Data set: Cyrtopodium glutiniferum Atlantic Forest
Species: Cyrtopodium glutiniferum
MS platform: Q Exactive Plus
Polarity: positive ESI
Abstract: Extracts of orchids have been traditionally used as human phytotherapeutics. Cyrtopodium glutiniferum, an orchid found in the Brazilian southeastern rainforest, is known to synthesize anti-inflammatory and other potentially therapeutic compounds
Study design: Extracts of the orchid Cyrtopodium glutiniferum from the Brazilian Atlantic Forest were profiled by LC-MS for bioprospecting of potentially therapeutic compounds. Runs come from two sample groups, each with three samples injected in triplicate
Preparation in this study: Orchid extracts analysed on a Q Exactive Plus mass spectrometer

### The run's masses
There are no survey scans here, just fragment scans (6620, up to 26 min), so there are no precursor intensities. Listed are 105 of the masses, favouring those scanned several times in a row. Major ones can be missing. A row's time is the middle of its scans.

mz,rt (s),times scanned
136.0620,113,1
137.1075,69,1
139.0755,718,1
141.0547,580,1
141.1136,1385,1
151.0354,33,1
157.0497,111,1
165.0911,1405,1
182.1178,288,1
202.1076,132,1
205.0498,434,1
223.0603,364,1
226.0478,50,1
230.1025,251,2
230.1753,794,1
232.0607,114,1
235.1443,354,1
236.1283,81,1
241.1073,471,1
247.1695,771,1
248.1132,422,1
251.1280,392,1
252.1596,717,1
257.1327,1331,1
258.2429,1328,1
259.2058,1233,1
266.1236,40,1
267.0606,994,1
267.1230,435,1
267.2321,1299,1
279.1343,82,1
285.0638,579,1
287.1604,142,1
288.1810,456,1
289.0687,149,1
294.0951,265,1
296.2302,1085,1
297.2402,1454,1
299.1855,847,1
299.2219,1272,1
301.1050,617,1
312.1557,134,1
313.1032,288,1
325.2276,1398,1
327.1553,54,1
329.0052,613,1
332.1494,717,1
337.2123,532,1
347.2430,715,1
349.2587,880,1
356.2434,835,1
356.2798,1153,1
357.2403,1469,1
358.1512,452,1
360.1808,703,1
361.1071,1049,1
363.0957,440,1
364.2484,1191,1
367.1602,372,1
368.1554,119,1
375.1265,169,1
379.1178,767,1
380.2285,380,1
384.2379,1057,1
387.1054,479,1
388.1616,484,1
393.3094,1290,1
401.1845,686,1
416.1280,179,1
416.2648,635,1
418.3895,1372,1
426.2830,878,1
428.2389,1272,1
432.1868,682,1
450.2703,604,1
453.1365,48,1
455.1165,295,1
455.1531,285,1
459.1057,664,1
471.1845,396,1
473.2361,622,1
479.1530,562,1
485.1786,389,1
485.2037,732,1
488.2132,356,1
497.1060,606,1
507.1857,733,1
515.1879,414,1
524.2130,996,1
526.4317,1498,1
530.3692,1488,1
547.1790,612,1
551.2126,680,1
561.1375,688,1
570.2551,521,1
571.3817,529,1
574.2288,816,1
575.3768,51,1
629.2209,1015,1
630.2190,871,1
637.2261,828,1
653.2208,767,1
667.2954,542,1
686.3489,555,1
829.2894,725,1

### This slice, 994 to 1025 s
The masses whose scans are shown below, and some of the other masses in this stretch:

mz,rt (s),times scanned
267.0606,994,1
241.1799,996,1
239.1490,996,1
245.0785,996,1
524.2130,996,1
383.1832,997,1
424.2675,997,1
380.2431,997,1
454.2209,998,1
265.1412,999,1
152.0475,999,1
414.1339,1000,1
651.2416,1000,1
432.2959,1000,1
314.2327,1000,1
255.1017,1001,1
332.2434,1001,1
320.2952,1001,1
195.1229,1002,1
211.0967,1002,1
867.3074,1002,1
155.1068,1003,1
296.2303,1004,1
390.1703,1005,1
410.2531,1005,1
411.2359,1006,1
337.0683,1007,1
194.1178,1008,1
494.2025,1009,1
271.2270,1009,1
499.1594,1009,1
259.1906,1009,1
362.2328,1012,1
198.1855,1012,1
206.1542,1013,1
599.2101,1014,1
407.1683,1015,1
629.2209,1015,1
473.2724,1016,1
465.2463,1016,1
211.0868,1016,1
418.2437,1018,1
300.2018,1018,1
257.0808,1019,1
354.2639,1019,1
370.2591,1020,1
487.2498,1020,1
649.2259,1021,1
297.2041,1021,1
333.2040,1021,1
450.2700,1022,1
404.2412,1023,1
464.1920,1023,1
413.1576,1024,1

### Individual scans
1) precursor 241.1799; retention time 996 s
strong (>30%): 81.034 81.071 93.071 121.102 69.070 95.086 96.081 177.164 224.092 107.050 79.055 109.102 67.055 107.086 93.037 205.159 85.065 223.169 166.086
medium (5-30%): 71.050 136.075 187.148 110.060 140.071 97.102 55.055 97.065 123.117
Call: Ion formula C14H25O3+; adduct and structure open. (p = 1.00).
Fragment ions:
m/z 55.055 C4H7+
m/z 67.055 C5H7+
m/z 69.070 C5H9+
m/z 71.050 C4H7O+
m/z 79.055 C6H7+
m/z 81.034 C5H5O+
m/z 81.071 C6H9+
m/z 85.065 C5H9O+
m/z 93.071 C7H9+
m/z 95.086 C7H11+
m/z 97.065 C6H9O+
m/z 97.102 C7H13+
m/z 107.050 C7H7O+
m/z 107.086 C8H11+
m/z 109.102 C8H13+
m/z 121.102 C9H13+
m/z 123.117 C9H15+
m/z 177.164 C13H21+ (CH2O2 + H2O lost)
m/z 187.148 C14H19+ (3 H2O lost)
m/z 205.159 C14H21O+ (2 H2O lost)
m/z 223.169 C14H23O2+ (H2O lost)

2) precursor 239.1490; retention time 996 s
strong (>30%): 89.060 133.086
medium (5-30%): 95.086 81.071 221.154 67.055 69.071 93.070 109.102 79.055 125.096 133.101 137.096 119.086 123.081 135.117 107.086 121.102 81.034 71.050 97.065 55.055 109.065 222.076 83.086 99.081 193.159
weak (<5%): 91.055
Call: Ion formula probably C10H23O6+. (p = 0.81).
Fragment ions:
m/z 55.055 C4H7+
m/z 67.055 C5H7+
m/z 69.071 C5H9+
m/z 71.050 C4H7O+
m/z 79.055 C6H7+
m/z 81.034 C5H5O+
m/z 81.071 C6H9+
m/z 83.086 C6H11+
m/z 89.060 C4H9O2+
m/z 91.055 C7H7+
m/z 93.070 C7H9+
m/z 95.086 C7H11+
m/z 97.065 C6H9O+
m/z 99.081 C6H11O+
m/z 107.086 C8H11+
m/z 109.065 C7H9O+
m/z 109.102 C8H13+
m/z 119.086 C9H11+
m/z 121.102 C9H13+
m/z 123.081 C8H11O+
m/z 125.096 C8H13O+
m/z 133.086 C6H13O3+
m/z 137.096 C9H13O+

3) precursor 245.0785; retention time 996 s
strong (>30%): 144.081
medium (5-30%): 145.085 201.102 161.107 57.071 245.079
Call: Ion formula C12H14NaO4+; adduct and structure open. This ion alone may not settle the call. Some main peaks are unassigned, so the spectrum may be mixed.

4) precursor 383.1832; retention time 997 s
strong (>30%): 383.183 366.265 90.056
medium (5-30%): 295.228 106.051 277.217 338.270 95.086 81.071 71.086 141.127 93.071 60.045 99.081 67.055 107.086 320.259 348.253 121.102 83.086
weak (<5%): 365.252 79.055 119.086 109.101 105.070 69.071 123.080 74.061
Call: Small ions: 121.102 C9H13+, 119.086 C9H11+, 109.101 C8H13+, 107.086 C8H11+, 106.051 C3H8NO3+, 105.070 C8H9+, 99.081 C6H11O+, 95.086 C7H11+, 93.071 C7H9+, 90.056 C3H8NO2+, 83.086 C6H11+, 81.071 C6H9+, 79.055 C6H7+, 74.061 C3H8NO+, 69.071 C5H9+, 67.055 C5H7+.

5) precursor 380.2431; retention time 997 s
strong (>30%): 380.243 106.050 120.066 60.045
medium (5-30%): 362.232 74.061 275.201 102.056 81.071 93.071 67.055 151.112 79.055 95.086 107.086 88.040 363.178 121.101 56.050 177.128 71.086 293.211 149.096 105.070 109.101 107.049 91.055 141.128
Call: Likely formula C21H33NO5 ([M+H]+, ion C21H34NO5+). (p = 0.79).
Fragment ions:
m/z 56.050 C3H6N+
m/z 60.045 C2H6NO+
m/z 67.055 C5H7+
m/z 71.086 C5H11+
m/z 74.061 C3H8NO+
m/z 79.055 C6H7+
m/z 81.071 C6H9+
m/z 88.040 C3H6NO2+
m/z 91.055 C7H7+
m/z 93.071 C7H9+
m/z 95.086 C7H11+
m/z 102.056 C4H8NO2+
m/z 105.070 C8H9+
m/z 106.050 C3H8NO3+
m/z 107.049 C7H7O+
m/z 107.086 C8H11+
m/z 109.101 C8H13+
m/z 120.066 C4H10NO3+
m/z 121.101 C9H13+
m/z 141.128 C9H17O+
m/z 149.096 C10H13O+
m/z 151.112 C10H15O+
m/z 177.128 C12H17O+
m/z 275.201 C18H27O2+
m/z 380.243 precursor

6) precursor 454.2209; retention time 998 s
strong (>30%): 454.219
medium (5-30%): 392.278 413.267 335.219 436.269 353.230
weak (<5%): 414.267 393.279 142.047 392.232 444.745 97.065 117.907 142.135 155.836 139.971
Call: Small ions: 142.135 C7H16N3+, 97.065 C6H9O+.

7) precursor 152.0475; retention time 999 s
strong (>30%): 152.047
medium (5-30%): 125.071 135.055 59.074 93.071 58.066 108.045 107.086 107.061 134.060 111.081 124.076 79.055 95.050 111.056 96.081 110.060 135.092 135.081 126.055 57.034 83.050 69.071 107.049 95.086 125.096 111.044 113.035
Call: Small ions: 111.044 C6H7O2+, 108.045 C6H6NO+, 107.049 C7H7O+, 95.050 C6H7O+, 83.050 C5H7O+, 79.055 C6H7+, 69.071 C5H9+, 57.034 C3H5O+.

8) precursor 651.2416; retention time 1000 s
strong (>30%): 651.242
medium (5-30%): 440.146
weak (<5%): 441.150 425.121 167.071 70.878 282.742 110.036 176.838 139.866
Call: Ion formula probably C33H40NaO12+. (p = 0.51). Class: Furanoid lignans.
Fragment ions:
m/z 167.071 C9H11O3+
m/z 425.121 C21H22NaO8+
m/z 440.146 C22H25NaO8+•
m/z 651.242 precursor

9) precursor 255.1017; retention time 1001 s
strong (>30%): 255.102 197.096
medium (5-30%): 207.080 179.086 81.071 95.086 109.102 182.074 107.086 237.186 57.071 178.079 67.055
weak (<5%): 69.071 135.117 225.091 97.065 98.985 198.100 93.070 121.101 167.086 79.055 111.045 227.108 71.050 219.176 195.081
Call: Likely formula C16H14O3 ([M+H]+, ion C16H15O3+). (p = 0.79).
Fragment ions:
m/z 57.071 C4H9+
m/z 67.055 C5H7+
m/z 69.071 C5H9+
m/z 71.050 C4H7O+
m/z 79.055 C6H7+
m/z 81.071 C6H9+
m/z 93.070 C7H9+
m/z 97.065 C6H9O+
m/z 107.086 C8H11+
m/z 111.045 C6H7O2+
m/z 167.086 C13H11+ (C3H4O3 lost)
m/z 178.079 C14H10+•
m/z 179.086 C14H11+ (C2H4O3 lost)
m/z 182.074 C13H10O+•
m/z 195.081 C14H11O+ (C2H4O2 lost)
m/z 197.096 C14H13O+ (C2H2O2 lost)
m/z 225.091 C15H13O2+ (CH2O lost)
m/z 227.108 C15H15O2+ (CO lost)
m/z 255.102 precursor

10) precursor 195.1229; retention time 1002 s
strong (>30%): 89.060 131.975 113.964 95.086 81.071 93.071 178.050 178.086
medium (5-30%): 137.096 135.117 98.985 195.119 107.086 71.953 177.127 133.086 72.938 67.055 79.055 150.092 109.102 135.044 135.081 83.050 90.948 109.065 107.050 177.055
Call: Ion formula probably C8H19O5+.

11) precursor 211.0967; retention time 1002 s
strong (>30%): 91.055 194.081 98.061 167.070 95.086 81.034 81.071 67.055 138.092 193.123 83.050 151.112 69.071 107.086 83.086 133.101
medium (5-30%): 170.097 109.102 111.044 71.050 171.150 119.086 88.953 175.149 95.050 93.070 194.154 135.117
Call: Small ions: 151.112 C10H15O+, 138.092 C8H12NO+, 135.117 C10H15+, 133.101 C10H13+, 119.086 C9H11+, 111.044 C6H7O2+, 109.102 C8H13+, 107.086 C8H11+, 95.086 C7H11+, 95.050 C6H7O+, 93.070 C7H9+, 91.055 C7H7+, 83.086 C6H11+, 83.050 C5H7O+, 71.050 C4H7O+, 69.071 C5H9+, 67.055 C5H7+.

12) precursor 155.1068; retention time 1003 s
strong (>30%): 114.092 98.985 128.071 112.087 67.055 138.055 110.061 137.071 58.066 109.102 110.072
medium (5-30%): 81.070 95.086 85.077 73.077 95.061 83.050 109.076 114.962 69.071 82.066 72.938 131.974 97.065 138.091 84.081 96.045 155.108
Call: Mass differences fit CH2O2 to 109.102, C2H4O2 to 95.086. Small ions: 114.092 C6H12NO+, 112.087 C5H10N3+, 110.072 C5H8N3+, 110.061 C6H8NO+, 109.102 C8H13+, 109.076 C6H9N2+, 97.065 C6H9O+, 96.045 C5H6NO+, 95.086 C7H11+, 95.061 C5H7N2+, 85.077 C4H9N2+, 84.081 C5H10N+, 83.050 C5H7O+, 82.066 C5H8N+, 81.070 C6H9+, 69.071 C5H9+.

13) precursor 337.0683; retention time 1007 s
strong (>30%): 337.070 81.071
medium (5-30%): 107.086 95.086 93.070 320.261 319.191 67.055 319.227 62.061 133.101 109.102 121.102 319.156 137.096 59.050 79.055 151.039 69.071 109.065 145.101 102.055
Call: Ion formula probably C17H14NaO6+.

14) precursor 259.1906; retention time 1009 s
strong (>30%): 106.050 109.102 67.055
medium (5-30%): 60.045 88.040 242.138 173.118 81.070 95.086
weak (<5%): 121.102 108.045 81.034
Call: Ion formula C14H27O4+; adduct and structure open. This ion alone may not settle the call. Some main peaks are unassigned, so the spectrum may be mixed.

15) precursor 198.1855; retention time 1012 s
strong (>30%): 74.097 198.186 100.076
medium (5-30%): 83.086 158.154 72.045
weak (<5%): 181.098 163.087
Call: Likely formula C12H23NO ([M+H]+, ion C12H24NO+). (p = 0.74).
Fragment ions:
m/z 72.045 C3H6NO+
m/z 74.097 C4H12N+
m/z 83.086 C6H11+
m/z 100.076 C5H10NO+ (C7H14 lost)
m/z 158.154 C9H20NO+ (C3H4 lost)
m/z 198.186 precursor

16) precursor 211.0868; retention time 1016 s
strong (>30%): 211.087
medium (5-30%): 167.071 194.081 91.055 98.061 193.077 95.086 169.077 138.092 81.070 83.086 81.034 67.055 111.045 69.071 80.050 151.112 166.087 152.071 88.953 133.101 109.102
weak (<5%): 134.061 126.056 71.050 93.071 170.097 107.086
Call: Ion formula probably C13H11N2O+.

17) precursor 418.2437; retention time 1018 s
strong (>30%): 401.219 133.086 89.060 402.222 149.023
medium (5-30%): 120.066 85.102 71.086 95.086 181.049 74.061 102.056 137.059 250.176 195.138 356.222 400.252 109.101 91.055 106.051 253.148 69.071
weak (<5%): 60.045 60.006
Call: Ion formula probably C20H36NO8+. (p = 0.79).
Fragment ions:
m/z 69.071 C5H9+
m/z 71.086 C5H11+
m/z 85.102 C6H13+
m/z 89.060 C4H9O2+
m/z 91.055 C7H7+
m/z 95.086 C7H11+
m/z 109.101 C8H13+
m/z 133.086 C6H13O3+
m/z 149.023 C8H5O3+
m/z 181.049 C9H9O4+
m/z 401.219 C20H33O8+ (NH3 lost)

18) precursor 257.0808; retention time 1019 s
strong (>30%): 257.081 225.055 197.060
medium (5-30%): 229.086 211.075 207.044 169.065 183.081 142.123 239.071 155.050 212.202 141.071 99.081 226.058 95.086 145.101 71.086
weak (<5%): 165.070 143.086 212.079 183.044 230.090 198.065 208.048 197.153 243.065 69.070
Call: Likely formula C15H12O4 ([M+H]+, ion C15H13O4+). (p = 0.77).
Fragment ions:
m/z 141.071 C11H9+
m/z 143.086 C11H11+
m/z 155.050 C11H7O+
m/z 165.070 C13H9+ (C2H4O4 lost)
m/z 169.065 C12H9O+ (C3H4O3 lost)
m/z 183.081 C13H11O+ (C2H2O3 lost)
m/z 197.060 C13H9O2+ (C2H4O2 lost)
m/z 211.075 C14H11O2+ (CH2O2 lost)
m/z 225.055 C14H9O3+ (CH4O lost)
m/z 229.086 C14H13O3+ (CO lost)
m/z 239.071 C15H11O3+ (H2O lost)
m/z 243.065 C14H11O4+ (CH2 lost)
m/z 257.081 precursor

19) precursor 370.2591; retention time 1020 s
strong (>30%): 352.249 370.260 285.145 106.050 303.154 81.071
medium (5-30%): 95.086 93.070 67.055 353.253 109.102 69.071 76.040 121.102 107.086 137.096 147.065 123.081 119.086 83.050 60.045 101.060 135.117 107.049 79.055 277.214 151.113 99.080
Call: Likely formula C20H35NO5 ([M+H]+, ion C20H36NO5+). (p = 0.84).
Fragment ions:
m/z 60.045 C2H6NO+
m/z 67.055 C5H7+
m/z 69.071 C5H9+
m/z 76.040 C2H6NO2+
m/z 79.055 C6H7+
m/z 81.071 C6H9+
m/z 83.050 C5H7O+
m/z 93.070 C7H9+
m/z 95.086 C7H11+
m/z 99.080 C6H11O+
m/z 101.060 C5H9O2+
m/z 106.050 C3H8NO3+
m/z 107.049 C7H7O+
m/z 107.086 C8H11+
m/z 109.102 C8H13+
m/z 119.086 C9H11+
m/z 121.102 C9H13+
m/z 123.081 C8H11O+
m/z 135.117 C10H15+
m/z 137.096 C9H13O+
m/z 147.065 C6H11O4+
m/z 151.113 C10H15O+
m/z 352.249 C20H34NO4+ (H2O lost)
m/z 370.260 precursor

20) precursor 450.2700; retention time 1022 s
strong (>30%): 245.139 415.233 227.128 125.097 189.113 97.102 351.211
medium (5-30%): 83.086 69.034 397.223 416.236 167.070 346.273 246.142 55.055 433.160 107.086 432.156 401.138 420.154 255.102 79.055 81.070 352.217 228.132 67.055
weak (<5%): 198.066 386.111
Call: Ion formula probably C21H40NO9+.
Fragment ions:
m/z 55.055 C4H7+
m/z 67.055 C5H7+
m/z 69.034 C4H5O+
m/z 79.055 C6H7+
m/z 81.070 C6H9+
m/z 83.086 C6H11+
m/z 97.102 C7H13+
m/z 107.086 C8H11+
m/z 125.097 C8H13O+
m/z 167.070 C9H11O3+
m/z 189.113 C9H17O4+
m/z 227.128 C12H19O4+
m/z 245.139 C12H21O5+
m/z 397.223 C21H33O7+ (2 H2O + NH3 lost)

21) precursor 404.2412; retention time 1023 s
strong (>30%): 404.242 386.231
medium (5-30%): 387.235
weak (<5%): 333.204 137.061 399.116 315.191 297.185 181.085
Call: Likely formula C21H35NO5 ([M+Na]+, ion C21H35NNaO5+). (p = 0.86).
Fragment ions:
m/z 137.061 C8H9O2+
m/z 297.185 C18H26NaO2+
m/z 333.204 C18H30NaO4+ (C3H5NO lost)
m/z 386.231 C21H33NNaO4+ (H2O lost)
m/z 404.242 precursor

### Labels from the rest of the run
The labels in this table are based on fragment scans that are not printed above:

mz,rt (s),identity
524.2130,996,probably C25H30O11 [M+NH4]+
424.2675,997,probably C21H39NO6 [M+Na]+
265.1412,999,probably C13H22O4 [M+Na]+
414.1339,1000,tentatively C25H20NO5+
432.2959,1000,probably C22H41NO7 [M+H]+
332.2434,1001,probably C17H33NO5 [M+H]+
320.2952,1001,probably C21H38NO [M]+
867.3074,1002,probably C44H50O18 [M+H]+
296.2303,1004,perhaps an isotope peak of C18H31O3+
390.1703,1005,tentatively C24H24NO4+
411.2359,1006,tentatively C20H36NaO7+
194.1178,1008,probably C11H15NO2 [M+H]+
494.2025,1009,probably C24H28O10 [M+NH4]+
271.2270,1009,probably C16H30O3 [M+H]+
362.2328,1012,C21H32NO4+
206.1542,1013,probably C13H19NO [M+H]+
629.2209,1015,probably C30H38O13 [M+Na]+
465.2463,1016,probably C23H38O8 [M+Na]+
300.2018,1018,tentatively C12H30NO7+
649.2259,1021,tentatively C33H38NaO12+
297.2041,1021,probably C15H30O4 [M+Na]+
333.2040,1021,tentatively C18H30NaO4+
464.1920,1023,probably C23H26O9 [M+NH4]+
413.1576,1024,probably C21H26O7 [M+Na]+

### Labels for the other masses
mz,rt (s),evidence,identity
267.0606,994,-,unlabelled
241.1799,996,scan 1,C14H25O3+
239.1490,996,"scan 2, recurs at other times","tentatively C10H23O6+ (perhaps background, or a peak's tail)"
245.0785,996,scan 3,probably C12H14NaO4+ (the spectrum may be mixed)
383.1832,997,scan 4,unlabelled
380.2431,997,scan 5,probably C21H33NO5 [M+H]+
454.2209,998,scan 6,unlabelled
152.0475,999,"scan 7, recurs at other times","unlabelled (perhaps background, or a peak's tail)"
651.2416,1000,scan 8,tentatively C33H40NaO12+
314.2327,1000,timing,probably [M+H-H2O]+ of the molecule that gives 332.2434 (C17H33NO5)
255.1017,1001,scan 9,probably C16H14O3 [M+H]+
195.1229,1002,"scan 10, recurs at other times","tentatively C8H19O5+ (perhaps background, or a peak's tail)"
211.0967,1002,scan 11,unlabelled
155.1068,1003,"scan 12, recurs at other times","unlabelled (perhaps background, or a peak's tail)"
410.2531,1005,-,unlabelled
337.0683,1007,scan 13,tentatively C17H14NaO6+
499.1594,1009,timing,probably [M+Na]+ of the molecule that gives 494.2025 (C24H28O10)
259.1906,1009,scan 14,probably C14H27O4+ (the spectrum may be mixed)
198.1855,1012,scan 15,probably C12H23NO [M+H]+
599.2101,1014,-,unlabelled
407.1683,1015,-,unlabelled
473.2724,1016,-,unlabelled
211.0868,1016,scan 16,tentatively C13H11N2O+
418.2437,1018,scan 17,tentatively C20H36NO8+
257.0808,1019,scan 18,probably C15H12O4 [M+H]+
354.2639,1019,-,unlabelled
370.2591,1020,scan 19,probably C20H35NO5 [M+H]+
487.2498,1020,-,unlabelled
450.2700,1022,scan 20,tentatively C21H40NO9+
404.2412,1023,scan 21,probably C21H35NO5 [M+Na]+

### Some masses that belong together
- At 1001 s, 2 masses probably come from one molecule, C17H33NO5: 332.2434 [M+H]+ and 314.2327 [M+H-H2O]+.
- At 1009 s, 2 masses probably come from one molecule, C24H28O10: 494.2025 [M+NH4]+ and 499.1594 [M+Na]+.